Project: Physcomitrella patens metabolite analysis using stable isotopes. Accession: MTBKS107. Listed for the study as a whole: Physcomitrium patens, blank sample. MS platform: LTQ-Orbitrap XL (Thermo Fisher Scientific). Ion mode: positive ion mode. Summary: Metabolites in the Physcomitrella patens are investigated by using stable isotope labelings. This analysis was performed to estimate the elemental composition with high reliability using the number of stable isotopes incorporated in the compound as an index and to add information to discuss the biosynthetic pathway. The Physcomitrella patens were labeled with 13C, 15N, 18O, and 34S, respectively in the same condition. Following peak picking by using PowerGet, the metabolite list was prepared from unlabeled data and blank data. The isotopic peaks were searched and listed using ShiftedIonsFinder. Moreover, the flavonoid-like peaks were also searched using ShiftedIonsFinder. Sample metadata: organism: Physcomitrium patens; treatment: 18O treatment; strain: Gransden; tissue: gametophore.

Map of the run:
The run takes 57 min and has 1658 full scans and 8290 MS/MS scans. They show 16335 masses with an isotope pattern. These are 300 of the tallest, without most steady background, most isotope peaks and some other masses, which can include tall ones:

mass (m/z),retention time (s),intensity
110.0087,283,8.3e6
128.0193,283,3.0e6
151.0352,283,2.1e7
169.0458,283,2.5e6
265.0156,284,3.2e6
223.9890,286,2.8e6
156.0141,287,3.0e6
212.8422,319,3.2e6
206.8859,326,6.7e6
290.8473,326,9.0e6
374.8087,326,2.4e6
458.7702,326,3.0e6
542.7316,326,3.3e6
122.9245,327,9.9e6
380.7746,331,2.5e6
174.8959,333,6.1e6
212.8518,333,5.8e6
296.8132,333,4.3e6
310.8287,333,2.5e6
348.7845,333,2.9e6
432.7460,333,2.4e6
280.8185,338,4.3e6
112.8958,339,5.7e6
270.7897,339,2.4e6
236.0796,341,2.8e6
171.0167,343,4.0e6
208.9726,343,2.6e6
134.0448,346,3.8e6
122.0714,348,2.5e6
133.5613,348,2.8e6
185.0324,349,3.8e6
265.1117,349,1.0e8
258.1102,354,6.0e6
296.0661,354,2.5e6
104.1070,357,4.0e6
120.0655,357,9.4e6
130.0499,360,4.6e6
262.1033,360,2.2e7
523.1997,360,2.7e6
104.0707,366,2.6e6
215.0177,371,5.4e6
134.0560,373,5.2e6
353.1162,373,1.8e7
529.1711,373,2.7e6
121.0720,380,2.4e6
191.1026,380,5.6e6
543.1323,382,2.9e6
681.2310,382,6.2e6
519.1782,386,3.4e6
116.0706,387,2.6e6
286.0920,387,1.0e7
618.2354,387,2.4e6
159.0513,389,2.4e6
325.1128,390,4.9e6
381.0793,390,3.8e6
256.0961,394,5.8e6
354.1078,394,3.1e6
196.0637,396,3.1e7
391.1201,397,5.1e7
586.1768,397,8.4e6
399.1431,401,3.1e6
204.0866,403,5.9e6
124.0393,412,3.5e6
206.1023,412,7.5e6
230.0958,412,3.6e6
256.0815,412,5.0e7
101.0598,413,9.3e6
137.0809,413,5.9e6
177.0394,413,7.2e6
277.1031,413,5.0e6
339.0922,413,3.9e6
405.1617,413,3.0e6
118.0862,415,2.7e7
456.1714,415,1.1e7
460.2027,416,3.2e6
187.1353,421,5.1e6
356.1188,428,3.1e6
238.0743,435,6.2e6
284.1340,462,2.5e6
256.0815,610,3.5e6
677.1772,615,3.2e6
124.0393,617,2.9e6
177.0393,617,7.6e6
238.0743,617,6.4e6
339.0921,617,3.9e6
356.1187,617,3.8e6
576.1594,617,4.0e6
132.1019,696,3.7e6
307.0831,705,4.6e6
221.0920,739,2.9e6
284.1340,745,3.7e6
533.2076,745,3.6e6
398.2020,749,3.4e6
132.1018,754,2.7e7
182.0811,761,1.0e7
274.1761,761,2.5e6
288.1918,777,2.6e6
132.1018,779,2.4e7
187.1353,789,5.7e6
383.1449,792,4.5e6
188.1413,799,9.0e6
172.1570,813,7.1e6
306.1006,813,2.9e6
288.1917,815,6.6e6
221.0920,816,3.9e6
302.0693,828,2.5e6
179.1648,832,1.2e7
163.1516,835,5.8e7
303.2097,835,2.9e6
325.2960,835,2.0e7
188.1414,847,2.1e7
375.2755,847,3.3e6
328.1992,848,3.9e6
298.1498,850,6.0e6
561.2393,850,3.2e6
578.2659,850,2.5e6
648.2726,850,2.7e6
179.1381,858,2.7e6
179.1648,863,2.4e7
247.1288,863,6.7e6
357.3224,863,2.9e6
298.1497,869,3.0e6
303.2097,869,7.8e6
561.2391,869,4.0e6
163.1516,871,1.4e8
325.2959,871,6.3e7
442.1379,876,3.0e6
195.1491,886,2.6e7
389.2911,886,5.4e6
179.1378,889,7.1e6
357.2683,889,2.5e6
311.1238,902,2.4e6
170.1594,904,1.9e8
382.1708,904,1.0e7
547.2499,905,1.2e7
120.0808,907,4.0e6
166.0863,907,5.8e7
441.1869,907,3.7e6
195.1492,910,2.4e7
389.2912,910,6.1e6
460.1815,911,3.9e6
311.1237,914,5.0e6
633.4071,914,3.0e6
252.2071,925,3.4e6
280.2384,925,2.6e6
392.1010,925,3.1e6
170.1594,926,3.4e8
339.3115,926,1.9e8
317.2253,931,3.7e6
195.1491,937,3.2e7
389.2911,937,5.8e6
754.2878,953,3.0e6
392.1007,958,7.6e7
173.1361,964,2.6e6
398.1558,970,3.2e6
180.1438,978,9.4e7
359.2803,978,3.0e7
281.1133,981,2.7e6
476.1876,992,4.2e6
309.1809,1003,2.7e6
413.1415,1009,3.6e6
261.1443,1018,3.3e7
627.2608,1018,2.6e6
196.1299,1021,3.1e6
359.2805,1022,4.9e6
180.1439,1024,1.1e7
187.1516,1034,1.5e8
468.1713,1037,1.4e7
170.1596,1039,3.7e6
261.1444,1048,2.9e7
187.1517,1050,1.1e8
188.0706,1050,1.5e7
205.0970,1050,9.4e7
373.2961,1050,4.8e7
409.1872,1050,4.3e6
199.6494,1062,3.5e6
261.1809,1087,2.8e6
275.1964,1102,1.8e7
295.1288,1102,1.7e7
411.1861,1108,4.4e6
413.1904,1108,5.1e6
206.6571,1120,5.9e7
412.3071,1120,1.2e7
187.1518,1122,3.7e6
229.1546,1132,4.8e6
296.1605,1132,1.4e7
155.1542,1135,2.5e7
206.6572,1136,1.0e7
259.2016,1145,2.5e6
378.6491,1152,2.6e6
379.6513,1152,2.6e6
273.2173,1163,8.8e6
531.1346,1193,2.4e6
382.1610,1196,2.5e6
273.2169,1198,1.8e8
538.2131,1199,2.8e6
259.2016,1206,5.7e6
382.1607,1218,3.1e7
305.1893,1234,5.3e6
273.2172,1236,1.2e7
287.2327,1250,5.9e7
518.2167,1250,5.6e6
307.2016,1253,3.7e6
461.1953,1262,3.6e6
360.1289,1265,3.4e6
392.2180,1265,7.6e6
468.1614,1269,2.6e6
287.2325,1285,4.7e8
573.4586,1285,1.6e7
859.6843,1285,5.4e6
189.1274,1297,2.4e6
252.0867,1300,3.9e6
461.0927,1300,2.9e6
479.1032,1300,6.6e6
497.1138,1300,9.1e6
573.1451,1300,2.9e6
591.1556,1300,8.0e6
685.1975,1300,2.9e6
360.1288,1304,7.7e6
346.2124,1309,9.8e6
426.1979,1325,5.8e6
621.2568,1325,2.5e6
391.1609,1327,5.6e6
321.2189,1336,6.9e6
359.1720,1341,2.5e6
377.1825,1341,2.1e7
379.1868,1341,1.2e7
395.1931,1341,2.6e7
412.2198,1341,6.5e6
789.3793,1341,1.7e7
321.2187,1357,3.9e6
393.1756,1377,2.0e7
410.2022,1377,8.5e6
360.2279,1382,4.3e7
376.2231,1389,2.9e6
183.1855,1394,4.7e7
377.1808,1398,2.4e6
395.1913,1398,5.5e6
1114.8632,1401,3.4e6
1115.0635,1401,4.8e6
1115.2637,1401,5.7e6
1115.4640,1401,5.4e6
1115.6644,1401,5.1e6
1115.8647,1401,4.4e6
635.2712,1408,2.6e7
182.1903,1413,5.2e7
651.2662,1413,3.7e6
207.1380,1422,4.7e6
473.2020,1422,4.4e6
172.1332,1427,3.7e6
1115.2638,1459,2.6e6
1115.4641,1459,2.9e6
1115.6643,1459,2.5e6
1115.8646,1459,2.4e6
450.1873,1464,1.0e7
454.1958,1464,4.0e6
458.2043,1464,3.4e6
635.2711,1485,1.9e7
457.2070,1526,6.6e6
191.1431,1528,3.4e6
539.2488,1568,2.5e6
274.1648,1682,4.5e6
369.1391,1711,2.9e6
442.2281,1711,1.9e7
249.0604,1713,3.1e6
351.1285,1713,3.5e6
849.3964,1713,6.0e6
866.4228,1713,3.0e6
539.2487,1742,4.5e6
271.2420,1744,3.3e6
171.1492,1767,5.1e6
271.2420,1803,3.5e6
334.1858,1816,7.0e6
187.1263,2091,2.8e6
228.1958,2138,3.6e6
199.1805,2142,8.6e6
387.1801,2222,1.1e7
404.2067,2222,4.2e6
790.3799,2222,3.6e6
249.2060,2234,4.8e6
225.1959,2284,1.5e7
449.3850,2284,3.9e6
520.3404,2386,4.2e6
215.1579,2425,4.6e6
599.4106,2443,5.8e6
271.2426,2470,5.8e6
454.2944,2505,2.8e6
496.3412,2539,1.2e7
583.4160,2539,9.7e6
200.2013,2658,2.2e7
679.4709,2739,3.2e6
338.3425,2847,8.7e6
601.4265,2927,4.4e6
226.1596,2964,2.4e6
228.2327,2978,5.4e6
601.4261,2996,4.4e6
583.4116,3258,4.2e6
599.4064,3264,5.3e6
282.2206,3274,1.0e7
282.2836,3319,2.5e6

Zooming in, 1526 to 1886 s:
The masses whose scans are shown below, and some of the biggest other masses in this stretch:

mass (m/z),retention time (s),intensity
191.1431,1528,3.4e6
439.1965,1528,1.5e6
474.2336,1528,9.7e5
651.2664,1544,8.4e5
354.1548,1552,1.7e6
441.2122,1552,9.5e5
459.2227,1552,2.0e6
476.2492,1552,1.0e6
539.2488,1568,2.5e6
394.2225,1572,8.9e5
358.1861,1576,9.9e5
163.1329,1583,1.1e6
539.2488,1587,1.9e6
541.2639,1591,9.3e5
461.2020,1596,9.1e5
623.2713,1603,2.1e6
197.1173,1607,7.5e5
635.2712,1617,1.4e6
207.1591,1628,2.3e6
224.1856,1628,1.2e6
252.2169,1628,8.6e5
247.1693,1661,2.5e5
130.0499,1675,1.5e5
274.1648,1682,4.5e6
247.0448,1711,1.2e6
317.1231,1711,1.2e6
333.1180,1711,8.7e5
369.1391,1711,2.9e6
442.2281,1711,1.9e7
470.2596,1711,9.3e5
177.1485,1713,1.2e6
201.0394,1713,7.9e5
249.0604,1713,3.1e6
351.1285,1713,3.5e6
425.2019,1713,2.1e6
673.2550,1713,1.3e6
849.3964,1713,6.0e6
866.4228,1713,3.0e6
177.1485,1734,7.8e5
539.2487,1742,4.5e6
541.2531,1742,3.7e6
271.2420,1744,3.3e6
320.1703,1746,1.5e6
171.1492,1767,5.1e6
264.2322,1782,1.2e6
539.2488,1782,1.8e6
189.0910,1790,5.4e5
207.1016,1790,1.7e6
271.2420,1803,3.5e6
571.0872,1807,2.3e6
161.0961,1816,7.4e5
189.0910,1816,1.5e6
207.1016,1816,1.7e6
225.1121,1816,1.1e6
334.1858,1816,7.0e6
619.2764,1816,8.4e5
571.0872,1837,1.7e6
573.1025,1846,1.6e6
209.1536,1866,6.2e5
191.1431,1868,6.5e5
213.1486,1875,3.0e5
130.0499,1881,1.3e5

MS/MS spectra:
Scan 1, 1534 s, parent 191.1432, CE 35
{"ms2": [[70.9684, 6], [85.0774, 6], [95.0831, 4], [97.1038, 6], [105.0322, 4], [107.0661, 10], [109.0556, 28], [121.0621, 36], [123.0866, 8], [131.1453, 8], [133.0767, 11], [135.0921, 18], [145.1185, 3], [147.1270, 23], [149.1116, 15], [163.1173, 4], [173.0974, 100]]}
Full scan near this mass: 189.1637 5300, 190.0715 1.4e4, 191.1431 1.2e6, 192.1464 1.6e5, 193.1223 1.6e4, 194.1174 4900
Ion formula probably C13H19O+. The call may need more than this one scan. Much of the strong signal is not assigned to this ion.

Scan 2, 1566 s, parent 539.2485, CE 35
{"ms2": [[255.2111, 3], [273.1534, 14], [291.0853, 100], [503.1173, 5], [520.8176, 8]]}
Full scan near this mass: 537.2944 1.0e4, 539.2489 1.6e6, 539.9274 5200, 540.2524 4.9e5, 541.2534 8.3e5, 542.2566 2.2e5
Ion formula probably C27H39O11+. Confidence 0.58.

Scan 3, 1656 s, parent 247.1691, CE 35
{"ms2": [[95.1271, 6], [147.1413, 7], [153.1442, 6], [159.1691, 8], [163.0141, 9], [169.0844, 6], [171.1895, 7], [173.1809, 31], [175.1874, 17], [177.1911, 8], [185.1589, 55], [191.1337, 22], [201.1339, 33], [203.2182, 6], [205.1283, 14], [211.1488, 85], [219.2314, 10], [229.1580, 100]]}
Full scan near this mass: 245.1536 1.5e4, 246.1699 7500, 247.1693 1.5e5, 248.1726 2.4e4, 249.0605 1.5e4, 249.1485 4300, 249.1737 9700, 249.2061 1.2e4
Precursor loses H2O to 229.1580, 2 H2O to 211.1488. Fragment formulas: 229.1580 C16H21O+, 211.1488 C16H19+. Ion formula probably C16H23O2+. Confidence 0.54.

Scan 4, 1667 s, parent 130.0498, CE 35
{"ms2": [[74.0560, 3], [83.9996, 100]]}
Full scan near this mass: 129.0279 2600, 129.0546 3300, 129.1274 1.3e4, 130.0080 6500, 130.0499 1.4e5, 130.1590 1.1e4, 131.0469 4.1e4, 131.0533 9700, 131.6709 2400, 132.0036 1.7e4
Ion formula probably C5H8NO3+. A better scan would help confirm this. Much of the strong signal is not assigned to this ion.

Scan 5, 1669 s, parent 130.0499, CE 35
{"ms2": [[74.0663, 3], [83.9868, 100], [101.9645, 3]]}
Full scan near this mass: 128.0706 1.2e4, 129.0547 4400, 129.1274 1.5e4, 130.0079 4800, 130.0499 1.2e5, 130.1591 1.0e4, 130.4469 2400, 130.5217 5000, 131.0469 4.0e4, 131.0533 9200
Ion formula probably C5H8NO3+. Much of the strong signal is not assigned to this ion.

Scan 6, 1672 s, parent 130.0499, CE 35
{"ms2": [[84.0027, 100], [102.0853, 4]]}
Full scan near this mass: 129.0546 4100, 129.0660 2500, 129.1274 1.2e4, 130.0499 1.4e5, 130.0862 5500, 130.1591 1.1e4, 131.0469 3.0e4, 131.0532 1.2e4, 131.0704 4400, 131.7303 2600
Ion formula probably C5H8NO3+. A better scan would help confirm this. Much of the strong signal is not assigned to this ion.

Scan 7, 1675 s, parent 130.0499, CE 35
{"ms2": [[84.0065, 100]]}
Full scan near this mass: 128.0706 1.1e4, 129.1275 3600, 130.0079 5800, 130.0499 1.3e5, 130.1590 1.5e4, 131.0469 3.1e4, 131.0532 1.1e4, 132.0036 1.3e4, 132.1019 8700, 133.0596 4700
Ion formula probably C5H8NO3+. Confidence 0.65.

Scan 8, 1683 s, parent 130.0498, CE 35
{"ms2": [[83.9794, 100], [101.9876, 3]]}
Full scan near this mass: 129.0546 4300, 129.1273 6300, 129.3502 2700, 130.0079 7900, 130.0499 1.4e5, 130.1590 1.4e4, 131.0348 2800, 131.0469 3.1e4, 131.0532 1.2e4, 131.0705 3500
Ion formula probably C5H8NO3+. A better scan would help confirm this. Much of the strong signal is not assigned to this ion.

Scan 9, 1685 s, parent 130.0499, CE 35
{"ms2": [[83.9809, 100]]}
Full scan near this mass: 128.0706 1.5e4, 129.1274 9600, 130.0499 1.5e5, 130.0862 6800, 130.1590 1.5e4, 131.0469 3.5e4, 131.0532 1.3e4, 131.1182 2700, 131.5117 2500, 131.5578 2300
Ion formula probably C5H8NO3+. Much of the strong signal is not assigned to this ion.

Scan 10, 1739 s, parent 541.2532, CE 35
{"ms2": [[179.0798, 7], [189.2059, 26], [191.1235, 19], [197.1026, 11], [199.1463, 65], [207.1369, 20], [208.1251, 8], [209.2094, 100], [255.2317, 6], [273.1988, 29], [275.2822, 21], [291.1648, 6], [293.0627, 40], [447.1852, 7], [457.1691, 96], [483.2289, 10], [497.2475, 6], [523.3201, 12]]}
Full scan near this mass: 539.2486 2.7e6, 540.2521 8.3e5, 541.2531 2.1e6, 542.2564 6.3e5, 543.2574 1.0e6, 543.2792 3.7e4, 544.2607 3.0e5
Ion formula probably C29H35FN3O6+. The selected precursor is its M+1 isotope peak. Confidence 0.72.

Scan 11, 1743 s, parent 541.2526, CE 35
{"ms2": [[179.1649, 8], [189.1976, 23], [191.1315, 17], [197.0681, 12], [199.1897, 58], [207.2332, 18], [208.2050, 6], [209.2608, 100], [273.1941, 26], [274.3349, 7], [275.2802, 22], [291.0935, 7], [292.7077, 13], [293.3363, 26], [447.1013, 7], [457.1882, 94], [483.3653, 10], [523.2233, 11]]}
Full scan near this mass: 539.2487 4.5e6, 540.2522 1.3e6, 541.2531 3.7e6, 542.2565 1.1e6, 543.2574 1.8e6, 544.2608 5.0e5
Ion formula probably C29H35FN3O6+. The selected precursor is its M+1 isotope peak.

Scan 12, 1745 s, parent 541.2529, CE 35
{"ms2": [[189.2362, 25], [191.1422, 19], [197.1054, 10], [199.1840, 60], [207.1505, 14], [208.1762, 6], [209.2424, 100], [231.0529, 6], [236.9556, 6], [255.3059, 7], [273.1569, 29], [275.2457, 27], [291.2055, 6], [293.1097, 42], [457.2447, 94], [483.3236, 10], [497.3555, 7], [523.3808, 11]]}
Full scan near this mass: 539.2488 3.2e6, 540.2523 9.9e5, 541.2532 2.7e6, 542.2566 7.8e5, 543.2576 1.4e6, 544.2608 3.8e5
Ion formula probably C29H35FN3O6+. The selected precursor is its M+1 isotope peak.

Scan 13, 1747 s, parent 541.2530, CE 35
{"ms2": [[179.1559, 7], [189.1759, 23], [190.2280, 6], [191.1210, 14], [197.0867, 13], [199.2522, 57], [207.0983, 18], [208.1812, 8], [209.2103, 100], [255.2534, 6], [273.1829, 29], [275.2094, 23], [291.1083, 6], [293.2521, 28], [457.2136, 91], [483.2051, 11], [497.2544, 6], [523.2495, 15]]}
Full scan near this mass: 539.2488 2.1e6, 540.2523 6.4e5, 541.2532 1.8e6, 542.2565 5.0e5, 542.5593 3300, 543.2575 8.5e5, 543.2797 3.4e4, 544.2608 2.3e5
Ion formula probably C29H35FN3O6+. The selected precursor is its M+1 isotope peak.

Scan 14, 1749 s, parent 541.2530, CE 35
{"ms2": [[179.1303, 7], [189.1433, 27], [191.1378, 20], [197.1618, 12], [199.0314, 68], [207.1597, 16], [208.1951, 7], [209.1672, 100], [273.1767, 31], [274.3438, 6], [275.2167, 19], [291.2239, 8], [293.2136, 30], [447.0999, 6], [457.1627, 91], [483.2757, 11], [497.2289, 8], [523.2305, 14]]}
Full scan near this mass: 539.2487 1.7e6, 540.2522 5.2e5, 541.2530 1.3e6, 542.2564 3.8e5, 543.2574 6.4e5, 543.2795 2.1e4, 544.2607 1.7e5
[M+H]+ of C29H34FN3O6, probably Palonidipine, COC(=O)C1=C(C)NC(C)=C(C(=O)OCC(C)(C)CN(C)Cc2ccccc2)C1c1cc([N+](=O)[O-])ccc1F. The selected precursor is its M+1 isotope peak. Confidence 0.77.

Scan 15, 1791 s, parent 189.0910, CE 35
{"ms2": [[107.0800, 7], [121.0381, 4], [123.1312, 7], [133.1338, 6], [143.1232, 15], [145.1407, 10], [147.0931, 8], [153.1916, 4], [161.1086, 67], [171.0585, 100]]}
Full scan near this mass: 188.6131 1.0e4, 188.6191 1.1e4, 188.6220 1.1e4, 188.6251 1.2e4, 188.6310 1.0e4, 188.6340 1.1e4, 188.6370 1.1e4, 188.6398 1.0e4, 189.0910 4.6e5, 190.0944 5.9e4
Ion formula probably C12H13O2+. A better scan would help confirm this. Much of the strong signal is not assigned to this ion.

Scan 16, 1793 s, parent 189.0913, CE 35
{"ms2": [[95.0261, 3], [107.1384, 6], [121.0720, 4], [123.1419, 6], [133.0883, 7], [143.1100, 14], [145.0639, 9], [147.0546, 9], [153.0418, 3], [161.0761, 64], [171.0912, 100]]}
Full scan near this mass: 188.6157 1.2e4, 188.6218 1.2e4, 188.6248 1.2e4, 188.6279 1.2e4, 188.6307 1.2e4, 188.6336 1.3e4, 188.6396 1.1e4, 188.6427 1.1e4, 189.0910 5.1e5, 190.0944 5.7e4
Ion formula probably C12H13O2+. A better scan would help confirm this. Much of the strong signal is not assigned to this ion.

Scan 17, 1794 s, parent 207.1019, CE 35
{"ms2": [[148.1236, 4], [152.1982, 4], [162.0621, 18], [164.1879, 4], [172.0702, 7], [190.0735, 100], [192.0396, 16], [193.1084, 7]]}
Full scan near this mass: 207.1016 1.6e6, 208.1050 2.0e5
Ion formula probably C12H15O3+. Another ion of the same compound would help confirm this.

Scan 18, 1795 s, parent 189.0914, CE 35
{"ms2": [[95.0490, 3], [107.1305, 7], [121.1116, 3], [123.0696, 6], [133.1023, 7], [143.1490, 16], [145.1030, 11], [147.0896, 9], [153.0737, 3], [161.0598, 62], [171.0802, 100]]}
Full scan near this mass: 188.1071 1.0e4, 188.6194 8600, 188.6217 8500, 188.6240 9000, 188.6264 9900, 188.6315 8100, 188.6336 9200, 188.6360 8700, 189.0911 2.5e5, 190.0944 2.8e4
Assigned product ions: 171.0802 C12H11O+, 161.0598 C10H9O2+, 133.1023 C10H13+. Ion formula C12H13O2+; adduct and structure open. Confidence 0.91.
Possible structures for C12H12O2 [M+H]+ (probability): Butylidenephthalide, CCCC=C1OC(=O)c2ccccc21 0.11; something else 0.89

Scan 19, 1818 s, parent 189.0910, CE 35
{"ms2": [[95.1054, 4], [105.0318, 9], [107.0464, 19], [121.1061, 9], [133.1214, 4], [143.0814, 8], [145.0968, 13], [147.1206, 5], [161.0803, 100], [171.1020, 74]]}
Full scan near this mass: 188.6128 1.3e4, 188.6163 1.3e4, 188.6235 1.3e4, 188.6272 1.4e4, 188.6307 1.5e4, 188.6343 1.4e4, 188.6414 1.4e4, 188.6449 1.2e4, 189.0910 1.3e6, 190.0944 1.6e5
Ion formula probably C12H13O2+. The call may need more than this one scan. Much of the strong signal is not assigned to this ion.

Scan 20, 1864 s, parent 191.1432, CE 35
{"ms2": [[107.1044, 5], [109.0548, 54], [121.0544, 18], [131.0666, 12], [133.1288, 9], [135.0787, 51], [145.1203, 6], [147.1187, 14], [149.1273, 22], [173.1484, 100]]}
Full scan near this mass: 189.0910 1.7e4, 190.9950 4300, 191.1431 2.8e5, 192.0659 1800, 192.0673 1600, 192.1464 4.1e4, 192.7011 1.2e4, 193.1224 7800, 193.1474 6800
Ion formula probably C13H19O+. The call may need more than this one scan. Much of the strong signal is not assigned to this ion.

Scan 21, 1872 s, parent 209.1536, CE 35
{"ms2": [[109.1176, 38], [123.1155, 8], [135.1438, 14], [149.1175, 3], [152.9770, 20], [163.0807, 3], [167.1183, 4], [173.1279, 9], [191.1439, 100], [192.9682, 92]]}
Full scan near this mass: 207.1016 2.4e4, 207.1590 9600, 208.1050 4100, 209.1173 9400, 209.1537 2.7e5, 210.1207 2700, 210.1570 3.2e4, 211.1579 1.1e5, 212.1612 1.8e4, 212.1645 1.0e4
Precursor loses H2O to 191.1439. Ion formula probably C13H21O2+. The call may need more than this one scan. Much of the strong signal is not assigned to this ion.

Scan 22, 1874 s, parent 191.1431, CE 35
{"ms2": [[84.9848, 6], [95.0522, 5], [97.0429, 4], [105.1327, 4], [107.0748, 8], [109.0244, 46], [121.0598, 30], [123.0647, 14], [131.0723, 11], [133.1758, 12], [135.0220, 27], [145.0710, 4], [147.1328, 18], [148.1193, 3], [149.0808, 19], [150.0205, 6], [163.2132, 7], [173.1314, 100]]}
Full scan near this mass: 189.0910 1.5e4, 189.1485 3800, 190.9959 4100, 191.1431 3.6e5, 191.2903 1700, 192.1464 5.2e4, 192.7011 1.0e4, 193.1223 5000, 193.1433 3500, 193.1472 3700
Appears at about the same time as scan 21, whose fragments include this mass, so it may be a piece broken off in the ion source. Going by this scan only: Precursor loses H2O to 173.1314. Ion formula probably C13H19O+. The call may need more than this one scan. Much of the strong signal is not assigned to this ion.

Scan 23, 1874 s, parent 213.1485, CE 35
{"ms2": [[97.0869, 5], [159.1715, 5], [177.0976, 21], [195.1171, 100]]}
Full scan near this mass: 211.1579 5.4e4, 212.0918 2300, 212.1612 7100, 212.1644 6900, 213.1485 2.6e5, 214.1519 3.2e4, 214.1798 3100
Ion formula probably C12H21O3+. A better scan would help confirm this. Much of the strong signal is not assigned to this ion.

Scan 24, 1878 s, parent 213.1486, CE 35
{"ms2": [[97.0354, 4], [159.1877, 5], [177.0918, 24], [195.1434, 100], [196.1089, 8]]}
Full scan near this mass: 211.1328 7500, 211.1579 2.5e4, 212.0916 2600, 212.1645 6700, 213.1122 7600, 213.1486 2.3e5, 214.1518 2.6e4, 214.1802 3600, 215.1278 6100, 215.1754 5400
Ion formula probably C12H21O3+. A better scan would help confirm this. Much of the strong signal is not assigned to this ion.

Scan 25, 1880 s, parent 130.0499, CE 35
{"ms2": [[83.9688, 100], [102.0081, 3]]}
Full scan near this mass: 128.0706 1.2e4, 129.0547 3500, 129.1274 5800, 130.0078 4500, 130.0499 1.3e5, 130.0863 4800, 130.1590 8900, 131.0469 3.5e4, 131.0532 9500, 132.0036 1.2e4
Ion formula probably C5H8NO3+. Much of the strong signal is not assigned to this ion.

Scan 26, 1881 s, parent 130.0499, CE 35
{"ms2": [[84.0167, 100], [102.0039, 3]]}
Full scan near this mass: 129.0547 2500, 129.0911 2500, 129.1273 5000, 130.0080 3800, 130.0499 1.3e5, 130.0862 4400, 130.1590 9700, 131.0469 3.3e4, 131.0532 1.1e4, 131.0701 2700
Ion formula probably C5H8NO3+. Much of the strong signal is not assigned to this ion.

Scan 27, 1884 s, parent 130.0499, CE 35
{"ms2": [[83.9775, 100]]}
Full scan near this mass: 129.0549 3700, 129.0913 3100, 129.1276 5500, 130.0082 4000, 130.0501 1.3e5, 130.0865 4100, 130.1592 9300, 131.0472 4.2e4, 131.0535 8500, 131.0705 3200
Ion formula probably C5H8NO3+. A better scan would help confirm this. Much of the strong signal is not assigned to this ion.

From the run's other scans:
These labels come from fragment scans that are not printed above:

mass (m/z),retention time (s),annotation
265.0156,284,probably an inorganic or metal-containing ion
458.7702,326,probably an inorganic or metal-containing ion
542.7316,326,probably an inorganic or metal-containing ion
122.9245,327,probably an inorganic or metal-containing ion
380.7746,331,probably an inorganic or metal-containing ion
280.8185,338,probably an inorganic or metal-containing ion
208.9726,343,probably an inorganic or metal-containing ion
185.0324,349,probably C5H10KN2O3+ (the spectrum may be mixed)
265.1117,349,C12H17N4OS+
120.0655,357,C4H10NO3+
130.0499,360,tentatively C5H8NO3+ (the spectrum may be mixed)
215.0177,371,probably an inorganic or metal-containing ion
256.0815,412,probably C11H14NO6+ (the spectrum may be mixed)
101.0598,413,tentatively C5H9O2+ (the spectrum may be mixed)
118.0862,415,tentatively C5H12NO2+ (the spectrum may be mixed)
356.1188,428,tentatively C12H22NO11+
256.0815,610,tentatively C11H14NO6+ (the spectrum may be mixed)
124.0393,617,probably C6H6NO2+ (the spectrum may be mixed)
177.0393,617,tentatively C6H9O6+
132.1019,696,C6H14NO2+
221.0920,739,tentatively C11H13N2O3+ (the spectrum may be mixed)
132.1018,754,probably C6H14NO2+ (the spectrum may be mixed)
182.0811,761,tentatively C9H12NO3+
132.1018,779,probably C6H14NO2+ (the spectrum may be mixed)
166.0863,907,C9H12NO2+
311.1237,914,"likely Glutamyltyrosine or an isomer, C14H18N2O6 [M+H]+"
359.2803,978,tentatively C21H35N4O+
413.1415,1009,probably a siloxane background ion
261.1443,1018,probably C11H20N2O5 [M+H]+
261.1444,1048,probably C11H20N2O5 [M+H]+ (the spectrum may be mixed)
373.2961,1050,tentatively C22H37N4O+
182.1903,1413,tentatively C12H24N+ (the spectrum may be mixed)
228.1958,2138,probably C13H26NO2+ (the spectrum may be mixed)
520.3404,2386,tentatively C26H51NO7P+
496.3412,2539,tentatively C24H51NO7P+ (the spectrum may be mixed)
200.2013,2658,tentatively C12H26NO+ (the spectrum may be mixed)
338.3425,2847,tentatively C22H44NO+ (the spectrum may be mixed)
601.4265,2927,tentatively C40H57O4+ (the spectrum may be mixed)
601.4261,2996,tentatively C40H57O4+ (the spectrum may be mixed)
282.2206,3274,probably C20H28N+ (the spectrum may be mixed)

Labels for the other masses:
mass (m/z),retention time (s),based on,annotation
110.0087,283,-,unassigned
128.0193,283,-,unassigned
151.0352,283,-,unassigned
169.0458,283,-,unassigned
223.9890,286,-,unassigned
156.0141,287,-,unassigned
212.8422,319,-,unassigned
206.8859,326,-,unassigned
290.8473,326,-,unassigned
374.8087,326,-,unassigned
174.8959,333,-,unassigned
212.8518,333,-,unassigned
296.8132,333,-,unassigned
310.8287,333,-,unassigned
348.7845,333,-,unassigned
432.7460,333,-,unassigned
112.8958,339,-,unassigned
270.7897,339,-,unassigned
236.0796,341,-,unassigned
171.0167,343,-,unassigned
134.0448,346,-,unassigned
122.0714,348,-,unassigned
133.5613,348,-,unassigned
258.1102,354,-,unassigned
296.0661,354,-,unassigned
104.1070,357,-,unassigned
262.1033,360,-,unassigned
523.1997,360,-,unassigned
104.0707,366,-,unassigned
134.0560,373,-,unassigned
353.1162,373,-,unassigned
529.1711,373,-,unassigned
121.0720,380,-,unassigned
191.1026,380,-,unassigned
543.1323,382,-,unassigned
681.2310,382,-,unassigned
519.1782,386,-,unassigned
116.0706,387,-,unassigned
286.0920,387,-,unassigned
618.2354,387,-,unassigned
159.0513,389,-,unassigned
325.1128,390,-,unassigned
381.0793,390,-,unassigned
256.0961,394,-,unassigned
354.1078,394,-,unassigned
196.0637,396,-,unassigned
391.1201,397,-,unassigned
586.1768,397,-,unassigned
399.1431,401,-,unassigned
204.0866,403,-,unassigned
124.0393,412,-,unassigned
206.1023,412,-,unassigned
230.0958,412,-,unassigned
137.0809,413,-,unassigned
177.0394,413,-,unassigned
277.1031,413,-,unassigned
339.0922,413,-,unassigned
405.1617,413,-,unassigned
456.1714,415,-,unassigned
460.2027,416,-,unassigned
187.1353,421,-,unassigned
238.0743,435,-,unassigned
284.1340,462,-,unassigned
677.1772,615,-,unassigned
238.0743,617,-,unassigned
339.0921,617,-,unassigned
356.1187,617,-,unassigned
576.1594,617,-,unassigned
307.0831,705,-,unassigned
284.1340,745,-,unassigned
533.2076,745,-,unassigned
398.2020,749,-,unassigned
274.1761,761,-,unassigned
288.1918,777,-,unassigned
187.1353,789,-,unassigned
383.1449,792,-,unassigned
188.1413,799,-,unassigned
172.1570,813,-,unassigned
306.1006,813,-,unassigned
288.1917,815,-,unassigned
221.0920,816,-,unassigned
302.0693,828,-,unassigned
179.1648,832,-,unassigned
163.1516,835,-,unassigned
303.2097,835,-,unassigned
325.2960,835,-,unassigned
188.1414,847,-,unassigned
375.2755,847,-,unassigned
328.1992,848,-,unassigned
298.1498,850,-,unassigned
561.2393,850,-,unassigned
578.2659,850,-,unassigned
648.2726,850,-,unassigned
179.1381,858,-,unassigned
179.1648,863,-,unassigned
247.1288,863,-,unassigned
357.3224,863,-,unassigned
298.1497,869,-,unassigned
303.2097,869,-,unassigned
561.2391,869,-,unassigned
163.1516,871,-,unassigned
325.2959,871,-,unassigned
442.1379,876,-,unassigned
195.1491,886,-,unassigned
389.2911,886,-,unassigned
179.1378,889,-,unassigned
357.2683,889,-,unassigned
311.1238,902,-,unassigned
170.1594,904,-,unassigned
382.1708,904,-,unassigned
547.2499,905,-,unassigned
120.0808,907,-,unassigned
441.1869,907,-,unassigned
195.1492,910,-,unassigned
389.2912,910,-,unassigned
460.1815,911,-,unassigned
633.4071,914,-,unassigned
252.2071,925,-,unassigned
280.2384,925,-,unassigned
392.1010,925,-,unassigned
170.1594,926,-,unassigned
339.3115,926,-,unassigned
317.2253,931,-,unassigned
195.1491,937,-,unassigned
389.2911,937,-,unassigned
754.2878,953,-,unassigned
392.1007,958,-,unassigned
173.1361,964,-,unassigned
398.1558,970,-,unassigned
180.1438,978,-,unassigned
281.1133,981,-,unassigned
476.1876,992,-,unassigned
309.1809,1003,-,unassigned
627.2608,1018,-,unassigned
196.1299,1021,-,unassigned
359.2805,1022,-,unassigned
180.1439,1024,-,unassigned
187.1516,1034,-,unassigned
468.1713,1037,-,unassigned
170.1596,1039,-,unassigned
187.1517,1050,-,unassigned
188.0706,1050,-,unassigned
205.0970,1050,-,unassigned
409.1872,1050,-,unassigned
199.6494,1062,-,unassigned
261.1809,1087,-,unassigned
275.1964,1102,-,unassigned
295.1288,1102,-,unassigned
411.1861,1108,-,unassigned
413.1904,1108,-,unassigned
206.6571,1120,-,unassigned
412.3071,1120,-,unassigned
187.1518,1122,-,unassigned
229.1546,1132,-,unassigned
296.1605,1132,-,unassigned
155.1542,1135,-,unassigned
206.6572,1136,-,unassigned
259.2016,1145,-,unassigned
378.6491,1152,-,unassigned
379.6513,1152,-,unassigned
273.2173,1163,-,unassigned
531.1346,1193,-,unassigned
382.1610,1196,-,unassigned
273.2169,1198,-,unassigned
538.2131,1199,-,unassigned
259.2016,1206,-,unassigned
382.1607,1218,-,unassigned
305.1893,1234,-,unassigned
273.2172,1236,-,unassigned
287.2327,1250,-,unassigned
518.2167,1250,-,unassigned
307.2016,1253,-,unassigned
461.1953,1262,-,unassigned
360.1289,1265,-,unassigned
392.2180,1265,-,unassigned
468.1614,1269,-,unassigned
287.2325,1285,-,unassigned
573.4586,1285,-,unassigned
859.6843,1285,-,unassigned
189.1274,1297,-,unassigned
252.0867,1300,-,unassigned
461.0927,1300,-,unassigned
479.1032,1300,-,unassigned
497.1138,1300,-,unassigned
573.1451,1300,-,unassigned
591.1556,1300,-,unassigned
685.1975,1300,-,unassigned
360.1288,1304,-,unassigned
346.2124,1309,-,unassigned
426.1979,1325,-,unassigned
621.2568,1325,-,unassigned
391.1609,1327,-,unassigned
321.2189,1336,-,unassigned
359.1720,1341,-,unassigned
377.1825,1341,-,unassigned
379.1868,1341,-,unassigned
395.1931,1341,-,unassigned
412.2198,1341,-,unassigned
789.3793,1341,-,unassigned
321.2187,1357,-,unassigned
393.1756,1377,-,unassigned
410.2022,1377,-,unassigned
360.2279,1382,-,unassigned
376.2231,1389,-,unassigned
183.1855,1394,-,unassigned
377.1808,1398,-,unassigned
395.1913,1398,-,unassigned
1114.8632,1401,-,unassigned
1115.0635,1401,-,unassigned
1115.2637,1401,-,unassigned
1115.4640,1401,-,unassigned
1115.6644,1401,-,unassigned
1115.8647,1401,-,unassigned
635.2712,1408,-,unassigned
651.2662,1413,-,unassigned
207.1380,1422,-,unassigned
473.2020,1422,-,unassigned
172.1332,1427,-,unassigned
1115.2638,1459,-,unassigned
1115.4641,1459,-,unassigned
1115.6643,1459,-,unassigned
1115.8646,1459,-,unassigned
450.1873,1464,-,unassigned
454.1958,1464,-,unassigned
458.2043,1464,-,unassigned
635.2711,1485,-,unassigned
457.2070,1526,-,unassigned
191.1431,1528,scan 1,tentatively C13H19O+ (the spectrum may be mixed)
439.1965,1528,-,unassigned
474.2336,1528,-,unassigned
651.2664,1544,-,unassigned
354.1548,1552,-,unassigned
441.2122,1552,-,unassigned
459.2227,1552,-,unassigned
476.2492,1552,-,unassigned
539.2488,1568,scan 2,tentatively C27H39O11+
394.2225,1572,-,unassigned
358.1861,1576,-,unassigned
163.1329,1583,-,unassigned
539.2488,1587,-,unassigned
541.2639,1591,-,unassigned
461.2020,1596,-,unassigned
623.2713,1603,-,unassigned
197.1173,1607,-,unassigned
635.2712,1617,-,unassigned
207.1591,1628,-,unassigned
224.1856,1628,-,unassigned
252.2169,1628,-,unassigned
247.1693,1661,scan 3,tentatively C16H23O2+
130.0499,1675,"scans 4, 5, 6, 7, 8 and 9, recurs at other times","tentatively C5H8NO3+ (the spectrum may be mixed) (perhaps background, or a peak's tail)"
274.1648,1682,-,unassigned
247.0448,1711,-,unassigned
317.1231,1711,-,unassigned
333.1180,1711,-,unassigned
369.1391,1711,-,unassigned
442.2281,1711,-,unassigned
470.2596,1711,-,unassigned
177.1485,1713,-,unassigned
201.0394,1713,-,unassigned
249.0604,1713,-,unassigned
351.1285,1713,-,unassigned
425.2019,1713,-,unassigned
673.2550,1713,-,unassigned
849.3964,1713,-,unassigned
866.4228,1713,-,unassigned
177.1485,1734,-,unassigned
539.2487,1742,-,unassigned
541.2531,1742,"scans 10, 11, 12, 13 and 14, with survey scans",probably an isotope peak of 539.2487
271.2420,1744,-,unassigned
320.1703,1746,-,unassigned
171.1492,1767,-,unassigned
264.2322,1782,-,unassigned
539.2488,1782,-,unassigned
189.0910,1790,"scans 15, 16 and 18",tentatively C12H13O2+ (the spectrum may be mixed)
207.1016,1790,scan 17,tentatively C12H15O3+
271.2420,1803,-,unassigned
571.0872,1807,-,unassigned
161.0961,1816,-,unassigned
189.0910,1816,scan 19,tentatively C12H13O2+ (the spectrum may be mixed)
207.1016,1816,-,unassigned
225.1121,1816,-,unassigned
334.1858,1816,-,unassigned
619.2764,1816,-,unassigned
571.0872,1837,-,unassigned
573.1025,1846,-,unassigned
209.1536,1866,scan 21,tentatively C13H21O2+ (the spectrum may be mixed)
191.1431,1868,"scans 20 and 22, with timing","C13H19O+, probably an in-source fragment of the molecule that gives 209.1536 (tentatively C13H21O2+)"
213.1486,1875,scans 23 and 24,tentatively C12H21O3+ (the spectrum may be mixed)
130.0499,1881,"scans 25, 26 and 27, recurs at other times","tentatively C5H8NO3+ (the spectrum may be mixed) (perhaps background, or a peak's tail)"
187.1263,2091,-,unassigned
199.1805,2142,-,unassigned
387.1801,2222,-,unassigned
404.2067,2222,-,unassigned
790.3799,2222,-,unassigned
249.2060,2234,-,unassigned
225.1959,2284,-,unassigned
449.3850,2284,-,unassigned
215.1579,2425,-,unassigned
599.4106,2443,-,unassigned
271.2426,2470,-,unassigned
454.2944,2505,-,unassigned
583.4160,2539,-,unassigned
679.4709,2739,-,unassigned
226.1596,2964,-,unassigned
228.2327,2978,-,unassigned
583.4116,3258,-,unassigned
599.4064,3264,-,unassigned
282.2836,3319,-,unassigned